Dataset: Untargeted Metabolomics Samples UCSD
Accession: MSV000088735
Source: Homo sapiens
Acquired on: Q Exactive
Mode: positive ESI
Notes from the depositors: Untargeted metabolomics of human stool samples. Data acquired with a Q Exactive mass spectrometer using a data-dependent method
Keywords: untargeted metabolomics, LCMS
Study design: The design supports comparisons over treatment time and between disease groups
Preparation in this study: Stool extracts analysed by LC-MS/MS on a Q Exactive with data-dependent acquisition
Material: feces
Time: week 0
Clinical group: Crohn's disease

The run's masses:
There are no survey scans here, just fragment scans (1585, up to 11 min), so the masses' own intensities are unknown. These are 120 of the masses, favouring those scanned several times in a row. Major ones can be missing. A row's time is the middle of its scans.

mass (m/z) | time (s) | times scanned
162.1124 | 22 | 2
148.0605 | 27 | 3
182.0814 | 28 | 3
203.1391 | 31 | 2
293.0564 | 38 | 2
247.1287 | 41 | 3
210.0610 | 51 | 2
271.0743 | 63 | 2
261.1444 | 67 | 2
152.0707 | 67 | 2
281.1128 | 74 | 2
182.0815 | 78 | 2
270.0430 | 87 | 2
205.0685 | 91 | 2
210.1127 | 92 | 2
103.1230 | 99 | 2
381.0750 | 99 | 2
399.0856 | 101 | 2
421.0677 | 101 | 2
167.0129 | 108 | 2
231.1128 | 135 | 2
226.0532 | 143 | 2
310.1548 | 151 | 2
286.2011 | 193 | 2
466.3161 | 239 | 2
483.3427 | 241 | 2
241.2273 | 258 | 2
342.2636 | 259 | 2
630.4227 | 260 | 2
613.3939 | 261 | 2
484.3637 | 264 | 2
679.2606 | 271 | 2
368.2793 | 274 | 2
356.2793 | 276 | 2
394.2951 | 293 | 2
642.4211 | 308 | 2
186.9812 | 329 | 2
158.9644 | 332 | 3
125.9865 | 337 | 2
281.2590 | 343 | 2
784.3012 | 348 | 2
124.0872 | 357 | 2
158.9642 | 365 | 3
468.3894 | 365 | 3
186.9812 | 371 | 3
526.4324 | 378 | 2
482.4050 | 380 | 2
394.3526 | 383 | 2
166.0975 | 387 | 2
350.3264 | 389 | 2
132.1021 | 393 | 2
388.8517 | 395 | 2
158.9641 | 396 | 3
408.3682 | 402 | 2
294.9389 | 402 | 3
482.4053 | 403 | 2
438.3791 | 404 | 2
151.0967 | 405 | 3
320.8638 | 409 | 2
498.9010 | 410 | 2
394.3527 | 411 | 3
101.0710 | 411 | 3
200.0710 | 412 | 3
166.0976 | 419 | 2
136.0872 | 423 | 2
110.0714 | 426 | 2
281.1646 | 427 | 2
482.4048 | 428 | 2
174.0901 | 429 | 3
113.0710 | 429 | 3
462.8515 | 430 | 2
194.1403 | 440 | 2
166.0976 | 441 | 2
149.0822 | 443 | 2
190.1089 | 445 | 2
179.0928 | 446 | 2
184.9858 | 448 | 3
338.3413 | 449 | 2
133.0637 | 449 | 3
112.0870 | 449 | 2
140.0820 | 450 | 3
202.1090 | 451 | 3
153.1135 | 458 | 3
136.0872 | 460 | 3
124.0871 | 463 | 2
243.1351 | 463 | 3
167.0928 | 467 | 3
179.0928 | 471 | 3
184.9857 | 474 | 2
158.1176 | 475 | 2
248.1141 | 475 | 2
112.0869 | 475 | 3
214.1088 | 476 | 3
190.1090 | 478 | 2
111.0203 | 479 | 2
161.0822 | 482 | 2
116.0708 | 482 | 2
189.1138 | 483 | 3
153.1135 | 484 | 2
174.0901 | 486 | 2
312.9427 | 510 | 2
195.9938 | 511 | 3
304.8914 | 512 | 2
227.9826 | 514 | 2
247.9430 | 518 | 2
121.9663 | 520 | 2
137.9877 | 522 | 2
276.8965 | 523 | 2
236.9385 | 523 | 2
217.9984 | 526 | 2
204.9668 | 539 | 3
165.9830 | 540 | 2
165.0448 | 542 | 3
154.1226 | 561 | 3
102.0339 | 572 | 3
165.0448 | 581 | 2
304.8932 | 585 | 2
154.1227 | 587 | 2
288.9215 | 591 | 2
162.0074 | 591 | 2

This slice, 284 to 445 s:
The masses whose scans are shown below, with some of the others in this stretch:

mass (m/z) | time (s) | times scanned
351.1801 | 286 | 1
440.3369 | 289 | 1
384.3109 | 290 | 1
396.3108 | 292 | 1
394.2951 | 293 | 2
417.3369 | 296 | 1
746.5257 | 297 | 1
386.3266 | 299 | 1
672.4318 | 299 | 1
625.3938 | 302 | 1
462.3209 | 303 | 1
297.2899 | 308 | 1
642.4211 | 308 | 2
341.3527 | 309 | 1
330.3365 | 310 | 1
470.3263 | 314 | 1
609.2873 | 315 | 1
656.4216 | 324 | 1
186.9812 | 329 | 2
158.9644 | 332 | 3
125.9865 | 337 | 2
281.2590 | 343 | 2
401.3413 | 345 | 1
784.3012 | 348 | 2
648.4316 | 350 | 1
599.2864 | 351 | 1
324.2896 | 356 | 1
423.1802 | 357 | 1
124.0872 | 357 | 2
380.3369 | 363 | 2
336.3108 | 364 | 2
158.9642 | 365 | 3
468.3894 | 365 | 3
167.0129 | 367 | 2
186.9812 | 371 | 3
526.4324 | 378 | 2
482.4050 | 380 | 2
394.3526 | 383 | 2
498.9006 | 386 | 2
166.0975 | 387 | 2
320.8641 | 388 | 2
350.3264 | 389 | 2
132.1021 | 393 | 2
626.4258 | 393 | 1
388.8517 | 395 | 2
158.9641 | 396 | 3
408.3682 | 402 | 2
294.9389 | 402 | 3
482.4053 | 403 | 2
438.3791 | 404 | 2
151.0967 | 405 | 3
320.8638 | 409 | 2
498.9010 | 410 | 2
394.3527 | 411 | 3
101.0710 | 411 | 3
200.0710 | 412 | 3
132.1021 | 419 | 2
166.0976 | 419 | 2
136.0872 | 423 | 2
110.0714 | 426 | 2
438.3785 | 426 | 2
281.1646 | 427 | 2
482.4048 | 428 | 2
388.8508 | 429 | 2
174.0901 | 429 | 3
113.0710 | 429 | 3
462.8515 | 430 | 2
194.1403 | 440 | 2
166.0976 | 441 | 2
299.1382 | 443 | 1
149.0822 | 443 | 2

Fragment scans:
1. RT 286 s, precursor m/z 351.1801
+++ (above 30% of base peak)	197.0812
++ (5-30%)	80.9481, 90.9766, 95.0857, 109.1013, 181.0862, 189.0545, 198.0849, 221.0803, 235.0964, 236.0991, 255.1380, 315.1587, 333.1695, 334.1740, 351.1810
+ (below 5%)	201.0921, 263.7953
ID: Likely formula C19H26O6 ([M+H]+, ion C19H27O6+). Estimated probability 0.77.
Assigned peaks:
351.1810: C19H27O6+ (precursor)
333.1695: C19H25O5+ (H2O lost)
315.1587: C19H23O4+ (2 H2O lost)
255.1380: C17H19O2+
235.0964: C13H15O4+ (C6H12O2 lost)
221.0803: C12H13O4+ (C7H14O2 lost)
201.0921: C13H13O2+ (C6H14O4 lost)
197.0812: C10H13O4+ (C9H14O2 lost)
189.0545: C11H9O3+ (C8H18O3 lost)
181.0862: C10H13O3+ (C9H14O3 lost)
109.1013: C8H13+
95.0857: C7H11+

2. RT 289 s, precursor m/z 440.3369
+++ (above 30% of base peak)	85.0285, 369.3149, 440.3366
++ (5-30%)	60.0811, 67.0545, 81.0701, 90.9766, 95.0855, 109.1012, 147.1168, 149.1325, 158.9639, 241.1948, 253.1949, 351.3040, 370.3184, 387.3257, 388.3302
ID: CAR 18:2;O, C25H45NO5, [M+H]+; acylcarnitine by its class-specific fragments.
Assigned peaks:
440.3366: C25H46NO5+ (precursor)
241.1948: C18H25+
149.1325: C11H17+
147.1168: C11H15+
109.1012: C8H13+
95.0855: C7H11+
85.0285: C4H5O2+
81.0701: C6H9+
67.0545: C5H7+
60.0811: C3H10N+

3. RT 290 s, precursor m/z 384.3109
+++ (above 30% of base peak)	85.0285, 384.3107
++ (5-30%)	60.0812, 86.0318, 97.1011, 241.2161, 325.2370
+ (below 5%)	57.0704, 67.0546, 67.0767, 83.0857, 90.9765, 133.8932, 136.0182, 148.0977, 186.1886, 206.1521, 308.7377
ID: Fragments are those of a acylcarnitine. Mass fits CAR 15:1, C22H41NO4, as [M+H]+.
Assigned peaks:
384.3107: C22H42NO4+ (precursor)
325.2370: C19H33O4+ (C3H9N lost)
241.2161: C15H29O2+ (C7H13NO2 lost)
97.1011: C7H13+
85.0285: C4H5O2+
60.0812: C3H10N+

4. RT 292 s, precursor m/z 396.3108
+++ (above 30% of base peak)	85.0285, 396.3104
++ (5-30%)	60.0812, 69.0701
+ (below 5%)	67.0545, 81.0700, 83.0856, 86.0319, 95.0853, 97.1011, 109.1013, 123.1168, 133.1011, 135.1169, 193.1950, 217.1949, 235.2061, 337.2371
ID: CAR 16:2, C23H41NO4, [M+H]+; acylcarnitine by its class-specific fragments.
Assigned peaks:
396.3104: C23H42NO4+ (precursor)
85.0285: C4H5O2+
69.0701: C5H9+
60.0812: C3H10N+

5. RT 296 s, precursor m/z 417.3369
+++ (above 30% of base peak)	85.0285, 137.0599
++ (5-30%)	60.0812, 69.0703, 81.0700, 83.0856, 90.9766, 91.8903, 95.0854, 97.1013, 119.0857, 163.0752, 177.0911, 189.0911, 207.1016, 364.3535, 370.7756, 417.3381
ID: Ion formula C27H45O3+; adduct and structure open. A better scan would help confirm this. Estimated probability 0.90.
Assigned peaks:
417.3381: C27H45O3+ (precursor)
207.1016: C12H15O3+
189.0911: C12H13O2+
177.0911: C11H13O2+
163.0752: C10H11O2+
137.0599: C8H9O2+
119.0857: C9H11+
97.1013: C7H13+
95.0854: C7H11+
85.0285: C4H5O2+
83.0856: C6H11+
81.0700: C6H9+
69.0703: C5H9+

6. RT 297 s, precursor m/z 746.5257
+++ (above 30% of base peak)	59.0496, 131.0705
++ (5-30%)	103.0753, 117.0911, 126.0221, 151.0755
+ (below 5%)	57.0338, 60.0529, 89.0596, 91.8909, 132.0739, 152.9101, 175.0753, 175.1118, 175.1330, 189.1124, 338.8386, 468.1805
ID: Likely formula C36H72O14 ([M+NH4]+, ion C36H76NO14+). Estimated probability 0.91.
Chance of each structure for C36H72O14 [M+NH4]+:
CC(O)COC(C)COC(C)COC(C)COC(C)COC(C)COC(C)COC(C)COC(C)COC(C)COC(C)COCCC(=O)O 0.15
something else 0.85
Assigned peaks:
189.1124: C9H17O4+
175.0753: C11H11O2+
151.0755: C9H11O2+
131.0705: C6H11O3+
117.0911: C6H13O2+
103.0753: C5H11O2+
59.0496: C3H7O+

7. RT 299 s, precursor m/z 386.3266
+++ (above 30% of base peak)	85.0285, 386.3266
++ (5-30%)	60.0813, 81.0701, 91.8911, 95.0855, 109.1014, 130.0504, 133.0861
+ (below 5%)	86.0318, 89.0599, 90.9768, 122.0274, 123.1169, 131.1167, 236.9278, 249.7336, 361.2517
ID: Ion formula C22H44NO4+; adduct and structure open. Estimated probability 1.00.
Assigned peaks:
386.3266: C22H44NO4+ (precursor)
130.0504: C5H8NO3+
109.1014: C8H13+
95.0855: C7H11+
85.0285: C4H5O2+
81.0701: C6H9+
60.0813: C3H10N+

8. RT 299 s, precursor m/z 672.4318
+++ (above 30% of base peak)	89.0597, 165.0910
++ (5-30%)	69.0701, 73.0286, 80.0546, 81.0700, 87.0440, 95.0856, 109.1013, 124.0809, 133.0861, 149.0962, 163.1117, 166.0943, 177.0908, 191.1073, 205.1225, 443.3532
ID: Likely formula C35H58O11 ([M+NH4]+, ion C35H62NO11+). Estimated probability 0.94.
Assigned peaks:
443.3532: C29H47O3+
205.1225: C13H17O2+
191.1073: C12H15O2+
177.0908: C11H13O2+
165.0910: C10H13O2+
163.1117: C11H15O+
149.0962: C10H13O+
133.0861: C6H13O3+
109.1013: C8H13+
95.0856: C7H11+
89.0597: C4H9O2+
87.0440: C4H7O2+
81.0700: C6H9+
73.0286: C3H5O2+
69.0701: C5H9+

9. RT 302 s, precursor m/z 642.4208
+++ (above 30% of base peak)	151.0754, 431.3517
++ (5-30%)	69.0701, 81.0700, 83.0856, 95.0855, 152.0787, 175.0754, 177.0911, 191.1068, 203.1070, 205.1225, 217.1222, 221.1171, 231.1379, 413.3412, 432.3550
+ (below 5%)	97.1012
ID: Likely formula C34H56O10 ([M+NH4]+, ion C34H60NO10+). Estimated probability 0.98.
Assigned peaks:
431.3517: C28H47O3+
413.3412: C28H45O2+
231.1379: C15H19O2+
221.1171: C13H17O3+
217.1222: C14H17O2+
205.1225: C13H17O2+
203.1070: C13H15O2+
191.1068: C12H15O2+
177.0911: C11H13O2+
175.0754: C11H11O2+
151.0754: C9H11O2+
97.1012: C7H13+
95.0855: C7H11+
83.0856: C6H11+
81.0700: C6H9+
69.0701: C5H9+

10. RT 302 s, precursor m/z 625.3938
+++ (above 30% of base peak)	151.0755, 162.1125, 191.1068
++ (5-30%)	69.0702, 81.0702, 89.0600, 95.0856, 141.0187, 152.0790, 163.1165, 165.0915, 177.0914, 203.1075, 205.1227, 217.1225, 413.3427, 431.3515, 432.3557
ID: Likely formula C34H56O10 ([M+H]+, ion C34H57O10+). Estimated probability 0.85.
Assigned peaks:
431.3515: C28H47O3+ (C6H10O7 lost)
413.3427: C28H45O2+
217.1225: C14H17O2+
205.1227: C13H17O2+
203.1075: C13H15O2+
191.1068: C12H15O2+
177.0914: C11H13O2+
165.0915: C10H13O2+
151.0755: C9H11O2+
141.0187: C6H5O4+
95.0856: C7H11+
81.0702: C6H9+
69.0702: C5H9+

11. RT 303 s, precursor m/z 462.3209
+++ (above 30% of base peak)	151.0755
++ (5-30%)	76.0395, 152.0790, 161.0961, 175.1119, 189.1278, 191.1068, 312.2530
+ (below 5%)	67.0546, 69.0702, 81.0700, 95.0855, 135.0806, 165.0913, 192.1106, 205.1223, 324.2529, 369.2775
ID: Likely formula C27H43NO5 ([M+H]+, ion C27H44NO5+). Estimated probability 0.98.
Chance of each structure for C27H43NO5 [M+H]+:
Cc1c(O)cc2c(c1C)OC(C)(CCCC(C)CCCC(C)CCC(=O)NCC(=O)O)CC2 (in silico) 0.20
something else 0.80
Assigned peaks:
312.2530: C18H34NO3+ (C9H10O2 lost)
191.1068: C12H15O2+
189.1278: C13H17O+
175.1119: C12H15O+
161.0961: C11H13O+
151.0755: C9H11O2+
95.0855: C7H11+
76.0395: C2H6NO2+

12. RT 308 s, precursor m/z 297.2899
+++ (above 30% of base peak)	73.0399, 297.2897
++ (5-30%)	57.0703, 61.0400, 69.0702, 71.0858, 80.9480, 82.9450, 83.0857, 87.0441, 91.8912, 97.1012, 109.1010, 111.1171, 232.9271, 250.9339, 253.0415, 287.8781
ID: Likely formula C18H36N2O ([M+H]+, ion C18H37N2O+). Estimated probability 0.91.
Chance of each structure for C18H36N2O [M+H]+:
[(Z)-heptadec-8-enyl]urea, CCCCCCCCC=CCCCCCCCNC(N)=O 0.51
something else 0.49
Assigned peaks:
297.2897: C18H37N2O+ (precursor)
111.1171: C8H15+ (C10H22N2O lost)
109.1010: C8H13+ (C10H24N2O lost)
97.1012: C7H13+
83.0857: C6H11+
73.0399: C2H5N2O+
71.0858: C5H11+
69.0702: C5H9+
57.0703: C4H9+

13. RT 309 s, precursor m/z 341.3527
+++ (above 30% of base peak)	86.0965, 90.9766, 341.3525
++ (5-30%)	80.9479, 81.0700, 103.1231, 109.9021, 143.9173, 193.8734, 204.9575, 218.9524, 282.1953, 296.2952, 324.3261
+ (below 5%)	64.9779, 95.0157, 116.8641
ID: Likely formula C21H44N2O ([M+H]+, ion C21H45N2O+). Estimated probability 0.93.
Assigned peaks:
341.3525: C21H45N2O+ (precursor)
324.3261: C21H42NO+ (NH3 lost)
296.2952: C19H38NO+ (C2H7N lost)
103.1231: C5H15N2+
86.0965: C5H12N+
81.0700: C6H9+

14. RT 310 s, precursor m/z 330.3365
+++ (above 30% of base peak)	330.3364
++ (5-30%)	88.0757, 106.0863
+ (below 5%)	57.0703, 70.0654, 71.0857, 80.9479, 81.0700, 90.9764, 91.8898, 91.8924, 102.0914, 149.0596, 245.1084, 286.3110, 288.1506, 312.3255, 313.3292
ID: Ion formula C20H44NO2+; adduct and structure open. Estimated probability 1.00.
Assigned peaks:
330.3364: C20H44NO2+ (precursor)
312.3255: C20H42NO+ (H2O lost)
286.3110: C18H40NO+ (C2H4O lost)
81.0700: C6H9+
71.0857: C5H11+
57.0703: C4H9+

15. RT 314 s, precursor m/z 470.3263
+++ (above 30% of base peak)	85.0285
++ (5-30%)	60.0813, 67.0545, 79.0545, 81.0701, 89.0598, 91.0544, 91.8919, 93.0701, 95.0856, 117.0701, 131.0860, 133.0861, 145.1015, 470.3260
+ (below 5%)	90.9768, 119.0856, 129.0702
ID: Ion formula C29H44NO4+; adduct and structure open. Estimated probability 0.99.
Assigned peaks:
470.3260: C29H44NO4+ (precursor)
145.1015: C11H13+
131.0860: C10H11+
129.0702: C10H9+
119.0856: C9H11+
117.0701: C9H9+
95.0856: C7H11+
93.0701: C7H9+
91.0544: C7H7+
85.0285: C4H5O2+
81.0701: C6H9+
79.0545: C6H7+
67.0545: C5H7+
60.0813: C3H10N+

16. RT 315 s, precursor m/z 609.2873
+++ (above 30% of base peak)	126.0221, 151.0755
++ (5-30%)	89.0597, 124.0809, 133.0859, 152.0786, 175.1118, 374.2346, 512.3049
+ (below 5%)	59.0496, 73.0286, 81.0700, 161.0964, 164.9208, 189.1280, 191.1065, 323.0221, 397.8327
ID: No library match. No formula scored well. Fragments with one fitting formula: 151.0755 C9H11O2+, 133.0859 C6H13O3+, 89.0597 C4H9O2+.

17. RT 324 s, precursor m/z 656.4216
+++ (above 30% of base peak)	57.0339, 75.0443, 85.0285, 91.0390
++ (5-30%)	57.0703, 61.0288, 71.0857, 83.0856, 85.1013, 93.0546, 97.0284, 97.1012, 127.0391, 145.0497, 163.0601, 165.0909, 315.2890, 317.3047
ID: Likely formula C31H58O13 ([M+NH4]+, ion C31H62NO13+). Estimated probability 0.94.
Assigned peaks:
317.3047: C19H41O3+
315.2890: C19H39O3+
165.0909: C10H13O2+
163.0601: C6H11O5+
145.0497: C6H9O4+
127.0391: C6H7O3+
97.1012: C7H13+
97.0284: C5H5O2+
93.0546: C3H9O3+
91.0390: C3H7O3+
85.1013: C6H13+
85.0285: C4H5O2+
83.0856: C6H11+
75.0443: C3H7O2+
71.0857: C5H11+
61.0288: C2H5O2+
57.0703: C4H9+
57.0339: C3H5O+

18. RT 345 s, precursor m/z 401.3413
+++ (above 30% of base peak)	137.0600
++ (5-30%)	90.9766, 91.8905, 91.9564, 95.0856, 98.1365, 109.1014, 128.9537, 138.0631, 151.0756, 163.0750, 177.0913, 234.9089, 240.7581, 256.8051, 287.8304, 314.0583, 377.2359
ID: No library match. Tentative formulas, best first: C27H45O2+, score 0.38. Fragments with one fitting formula: 151.0756 C9H11O2+, 137.0600 C8H9O2+, 109.1014 C8H13+, 95.0856 C7H11+.

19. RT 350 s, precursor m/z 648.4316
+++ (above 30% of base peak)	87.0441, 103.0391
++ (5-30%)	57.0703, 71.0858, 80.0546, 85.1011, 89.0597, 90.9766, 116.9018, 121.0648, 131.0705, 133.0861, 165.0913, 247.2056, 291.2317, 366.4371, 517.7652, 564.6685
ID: Likely formula C33H58O11 ([M+NH4]+, ion C33H62NO11+). Estimated probability 0.96.
Chance of each structure for C33H58O11 [M+NH4]+:
CCCCCCCCCc1ccc(OCCOCCOCCOCCOCCOCCOCCOCCOCC(=O)O)cc1 (in silico) 0.20
CCC(C)CCC(CC)c1ccc(OCCOCCOCCOCCOCCOCCOCCOCCOCC(=O)O)cc1 0.04
something else 0.76
Assigned peaks:
291.2317: C19H31O2+
247.2056: C17H27O+
165.0913: C10H13O2+
133.0861: C6H13O3+
131.0705: C6H11O3+
121.0648: C8H9O+
103.0391: C4H7O3+
89.0597: C4H9O2+
87.0441: C4H7O2+
85.1011: C6H13+
71.0858: C5H11+
57.0703: C4H9+

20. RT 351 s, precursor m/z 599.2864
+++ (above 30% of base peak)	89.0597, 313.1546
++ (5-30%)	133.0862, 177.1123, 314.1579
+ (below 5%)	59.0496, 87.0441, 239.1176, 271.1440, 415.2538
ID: [M+H]+ of C34H38N4O6; a weak lead is C=CC1=C(C)C(=Cc2[nH]c(Cc3[nH]c(C=C4NC(=O)C(C)=C4C=C)c(C)c3CCC(=O)O)c(CCC(=O)OC)c2C)NC1=O or something close to it. Estimated probability 0.52. Class: Tetrapyrroles and derivatives.
Chance of each structure for C34H38N4O6 [M+H]+:
C=CC1=C(C)C(=Cc2[nH]c(Cc3[nH]c(C=C4NC(=O)C(C)=C4C=C)c(C)c3CCC(=O)O)c(CCC(=O)OC)c2C)NC1=O 0.16
C=CC1=C(C)C(=O)NC1=Cc1[nH]c(C(C)c2[nH]c(C=C3NC(=O)C(C)=C3C=C)c(C)c2CCC(=O)O)c(CCC(=O)O)c1C 0.08
C=CC1=C(C)C(=Cc2[nH]c(Cc3[nH]c(C=C4NC(=O)C(C)=C4C=C)c(C)c3CCC(=O)OC)c(CCC(=O)O)c2C)NC1=O 0.06
C=CC1=C(C)C(=O)NC1=Cc1[nH]c(Cc2[nH]c(C=C3NC(=O)C(C)=C3C=C)c(C)c2CCC(=O)OC)c(CCC(=O)O)c1C 0.05
C=CC1=C(C)C(=Cc2[nH]c(C(C)c3[nH]c(C=C4NC(=O)C(C)=C4C=C)c(C)c3CCC(=O)O)c(CCC(=O)O)c2C)NC1=O (in silico) 0.04
something else 0.61
Assigned peaks:
313.1546: C18H21N2O3+

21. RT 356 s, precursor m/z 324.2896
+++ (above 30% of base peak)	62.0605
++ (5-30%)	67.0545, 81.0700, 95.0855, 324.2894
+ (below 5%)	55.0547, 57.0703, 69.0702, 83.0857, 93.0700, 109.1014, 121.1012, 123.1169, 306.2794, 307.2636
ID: Lipid NAE 18:2 (C20H37NO2, [M+H]+); chains and positions are not fixed. Estimated probability 0.98.
Assigned peaks:
324.2894: C20H38NO2+ (precursor)
109.1014: C8H13+
95.0855: C7H11+
81.0700: C6H9+
67.0545: C5H7+
62.0605: C2H8NO+

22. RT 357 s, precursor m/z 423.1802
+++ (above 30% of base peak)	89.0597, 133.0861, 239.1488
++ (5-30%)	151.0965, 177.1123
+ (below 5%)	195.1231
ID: Best formula C25H26O6 as [M+H]+; not identified further.
Assigned peaks:
151.0965: C6H15O4+

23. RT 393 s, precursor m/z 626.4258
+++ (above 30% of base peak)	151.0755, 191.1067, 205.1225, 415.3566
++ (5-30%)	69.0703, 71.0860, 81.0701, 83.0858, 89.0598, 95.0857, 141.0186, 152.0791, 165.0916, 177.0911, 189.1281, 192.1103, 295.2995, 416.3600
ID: Likely formula C34H56O9 ([M+NH4]+, ion C34H60NO9+). Estimated probability 0.98.
Assigned peaks:
415.3566: C28H47O2+
295.2995: C20H39O+
205.1225: C13H17O2+
191.1067: C12H15O2+
189.1281: C13H17O+
177.0911: C11H13O2+
165.0916: C10H13O2+
151.0755: C9H11O2+
141.0186: C6H5O4+
95.0857: C7H11+
83.0858: C6H11+
81.0701: C6H9+
71.0860: C5H11+
69.0703: C5H9+

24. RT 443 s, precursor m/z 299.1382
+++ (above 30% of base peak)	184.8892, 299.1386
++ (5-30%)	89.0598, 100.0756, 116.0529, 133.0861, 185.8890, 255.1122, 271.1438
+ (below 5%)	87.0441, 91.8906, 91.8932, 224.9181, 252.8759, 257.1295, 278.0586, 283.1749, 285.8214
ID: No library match. No formula scored well. Losses from the precursor: CO to 271.1438. Fragments with one fitting formula: 133.0861 C6H13O3+, 100.0756 C5H10NO+, 89.0598 C4H9O2+, 87.0441 C4H7O2+. Possible markers: 89.0598 (polyethylene glycol unit).

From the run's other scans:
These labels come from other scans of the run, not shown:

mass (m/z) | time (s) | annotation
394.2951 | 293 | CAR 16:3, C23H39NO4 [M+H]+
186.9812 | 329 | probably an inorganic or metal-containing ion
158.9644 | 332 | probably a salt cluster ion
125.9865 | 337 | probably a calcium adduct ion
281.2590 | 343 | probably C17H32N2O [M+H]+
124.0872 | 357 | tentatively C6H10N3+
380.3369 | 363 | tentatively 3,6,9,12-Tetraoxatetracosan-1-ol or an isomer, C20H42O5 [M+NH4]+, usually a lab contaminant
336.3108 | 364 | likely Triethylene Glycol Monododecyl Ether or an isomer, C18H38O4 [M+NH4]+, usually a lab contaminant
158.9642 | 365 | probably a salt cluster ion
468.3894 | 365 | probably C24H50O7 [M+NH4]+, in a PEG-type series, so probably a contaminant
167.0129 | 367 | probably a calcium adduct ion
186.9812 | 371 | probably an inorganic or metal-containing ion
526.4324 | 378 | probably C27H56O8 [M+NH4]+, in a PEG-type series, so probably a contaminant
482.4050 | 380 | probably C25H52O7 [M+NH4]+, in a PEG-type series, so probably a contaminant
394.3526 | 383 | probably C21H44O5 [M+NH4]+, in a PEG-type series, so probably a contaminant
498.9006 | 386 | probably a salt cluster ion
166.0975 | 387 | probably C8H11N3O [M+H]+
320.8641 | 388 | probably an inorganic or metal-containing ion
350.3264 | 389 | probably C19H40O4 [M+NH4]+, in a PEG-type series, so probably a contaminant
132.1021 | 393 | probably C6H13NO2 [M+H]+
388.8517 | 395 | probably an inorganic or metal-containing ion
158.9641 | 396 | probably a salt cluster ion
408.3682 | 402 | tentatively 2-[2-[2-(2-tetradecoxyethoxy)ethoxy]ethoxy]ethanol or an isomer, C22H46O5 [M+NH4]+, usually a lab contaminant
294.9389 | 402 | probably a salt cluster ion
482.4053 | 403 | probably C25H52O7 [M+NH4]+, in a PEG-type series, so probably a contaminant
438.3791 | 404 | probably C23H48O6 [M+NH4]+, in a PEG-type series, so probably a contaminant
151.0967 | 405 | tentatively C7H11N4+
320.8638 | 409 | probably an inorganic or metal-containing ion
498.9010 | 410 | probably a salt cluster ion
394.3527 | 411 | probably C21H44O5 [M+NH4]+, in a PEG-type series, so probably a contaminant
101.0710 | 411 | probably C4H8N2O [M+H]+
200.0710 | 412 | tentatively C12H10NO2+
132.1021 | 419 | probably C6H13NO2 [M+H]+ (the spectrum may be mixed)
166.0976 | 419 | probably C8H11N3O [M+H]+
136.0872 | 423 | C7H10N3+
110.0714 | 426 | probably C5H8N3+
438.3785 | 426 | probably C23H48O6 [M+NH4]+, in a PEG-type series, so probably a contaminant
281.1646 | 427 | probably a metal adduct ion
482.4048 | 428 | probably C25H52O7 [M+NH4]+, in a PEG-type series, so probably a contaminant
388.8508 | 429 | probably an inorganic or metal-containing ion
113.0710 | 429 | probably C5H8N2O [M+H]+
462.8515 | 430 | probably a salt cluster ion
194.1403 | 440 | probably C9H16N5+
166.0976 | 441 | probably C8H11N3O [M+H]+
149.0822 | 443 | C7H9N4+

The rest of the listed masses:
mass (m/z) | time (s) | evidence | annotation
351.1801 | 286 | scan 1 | probably C19H26O6 [M+H]+
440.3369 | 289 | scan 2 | CAR 18:2;O, C25H45NO5 [M+H]+
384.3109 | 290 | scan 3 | CAR 15:1, C22H41NO4 [M+H]+
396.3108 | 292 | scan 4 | CAR 16:2, C23H41NO4 [M+H]+
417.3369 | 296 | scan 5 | probably C27H45O3+
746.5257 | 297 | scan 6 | probably C36H72O14 [M+NH4]+
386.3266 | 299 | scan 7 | C22H44NO4+
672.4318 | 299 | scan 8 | probably C35H58O11 [M+NH4]+
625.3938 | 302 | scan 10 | probably C34H56O10 [M+H]+
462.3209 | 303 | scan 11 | probably C27H43NO5 [M+H]+
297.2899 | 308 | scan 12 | probably C18H36N2O [M+H]+
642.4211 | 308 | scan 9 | probably C34H56O10 [M+NH4]+
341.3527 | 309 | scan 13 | probably C21H44N2O [M+H]+
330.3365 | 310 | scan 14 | C20H44NO2+
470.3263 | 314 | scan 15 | C29H44NO4+
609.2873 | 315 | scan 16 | unassigned
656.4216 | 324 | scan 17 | probably C31H58O13 [M+NH4]+
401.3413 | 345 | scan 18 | unassigned
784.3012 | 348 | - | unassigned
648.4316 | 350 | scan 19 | probably C33H58O11 [M+NH4]+
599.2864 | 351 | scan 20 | tentatively C=CC1=C(C)C(=Cc2[nH]c(Cc3[nH]c(C=C4NC(=O)C(C)=C4C=C)c(C)c3CCC(=O)O)c(CCC(=O)OC)c2C)NC1=O or an isomer, C34H38N4O6 [M+H]+
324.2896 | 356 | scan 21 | NAE 18:2, C20H37NO2 [M+H]+
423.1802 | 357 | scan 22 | probably C25H26O6 [M+H]+
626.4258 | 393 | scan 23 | probably C34H56O9 [M+NH4]+
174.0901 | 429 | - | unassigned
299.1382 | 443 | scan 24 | unassigned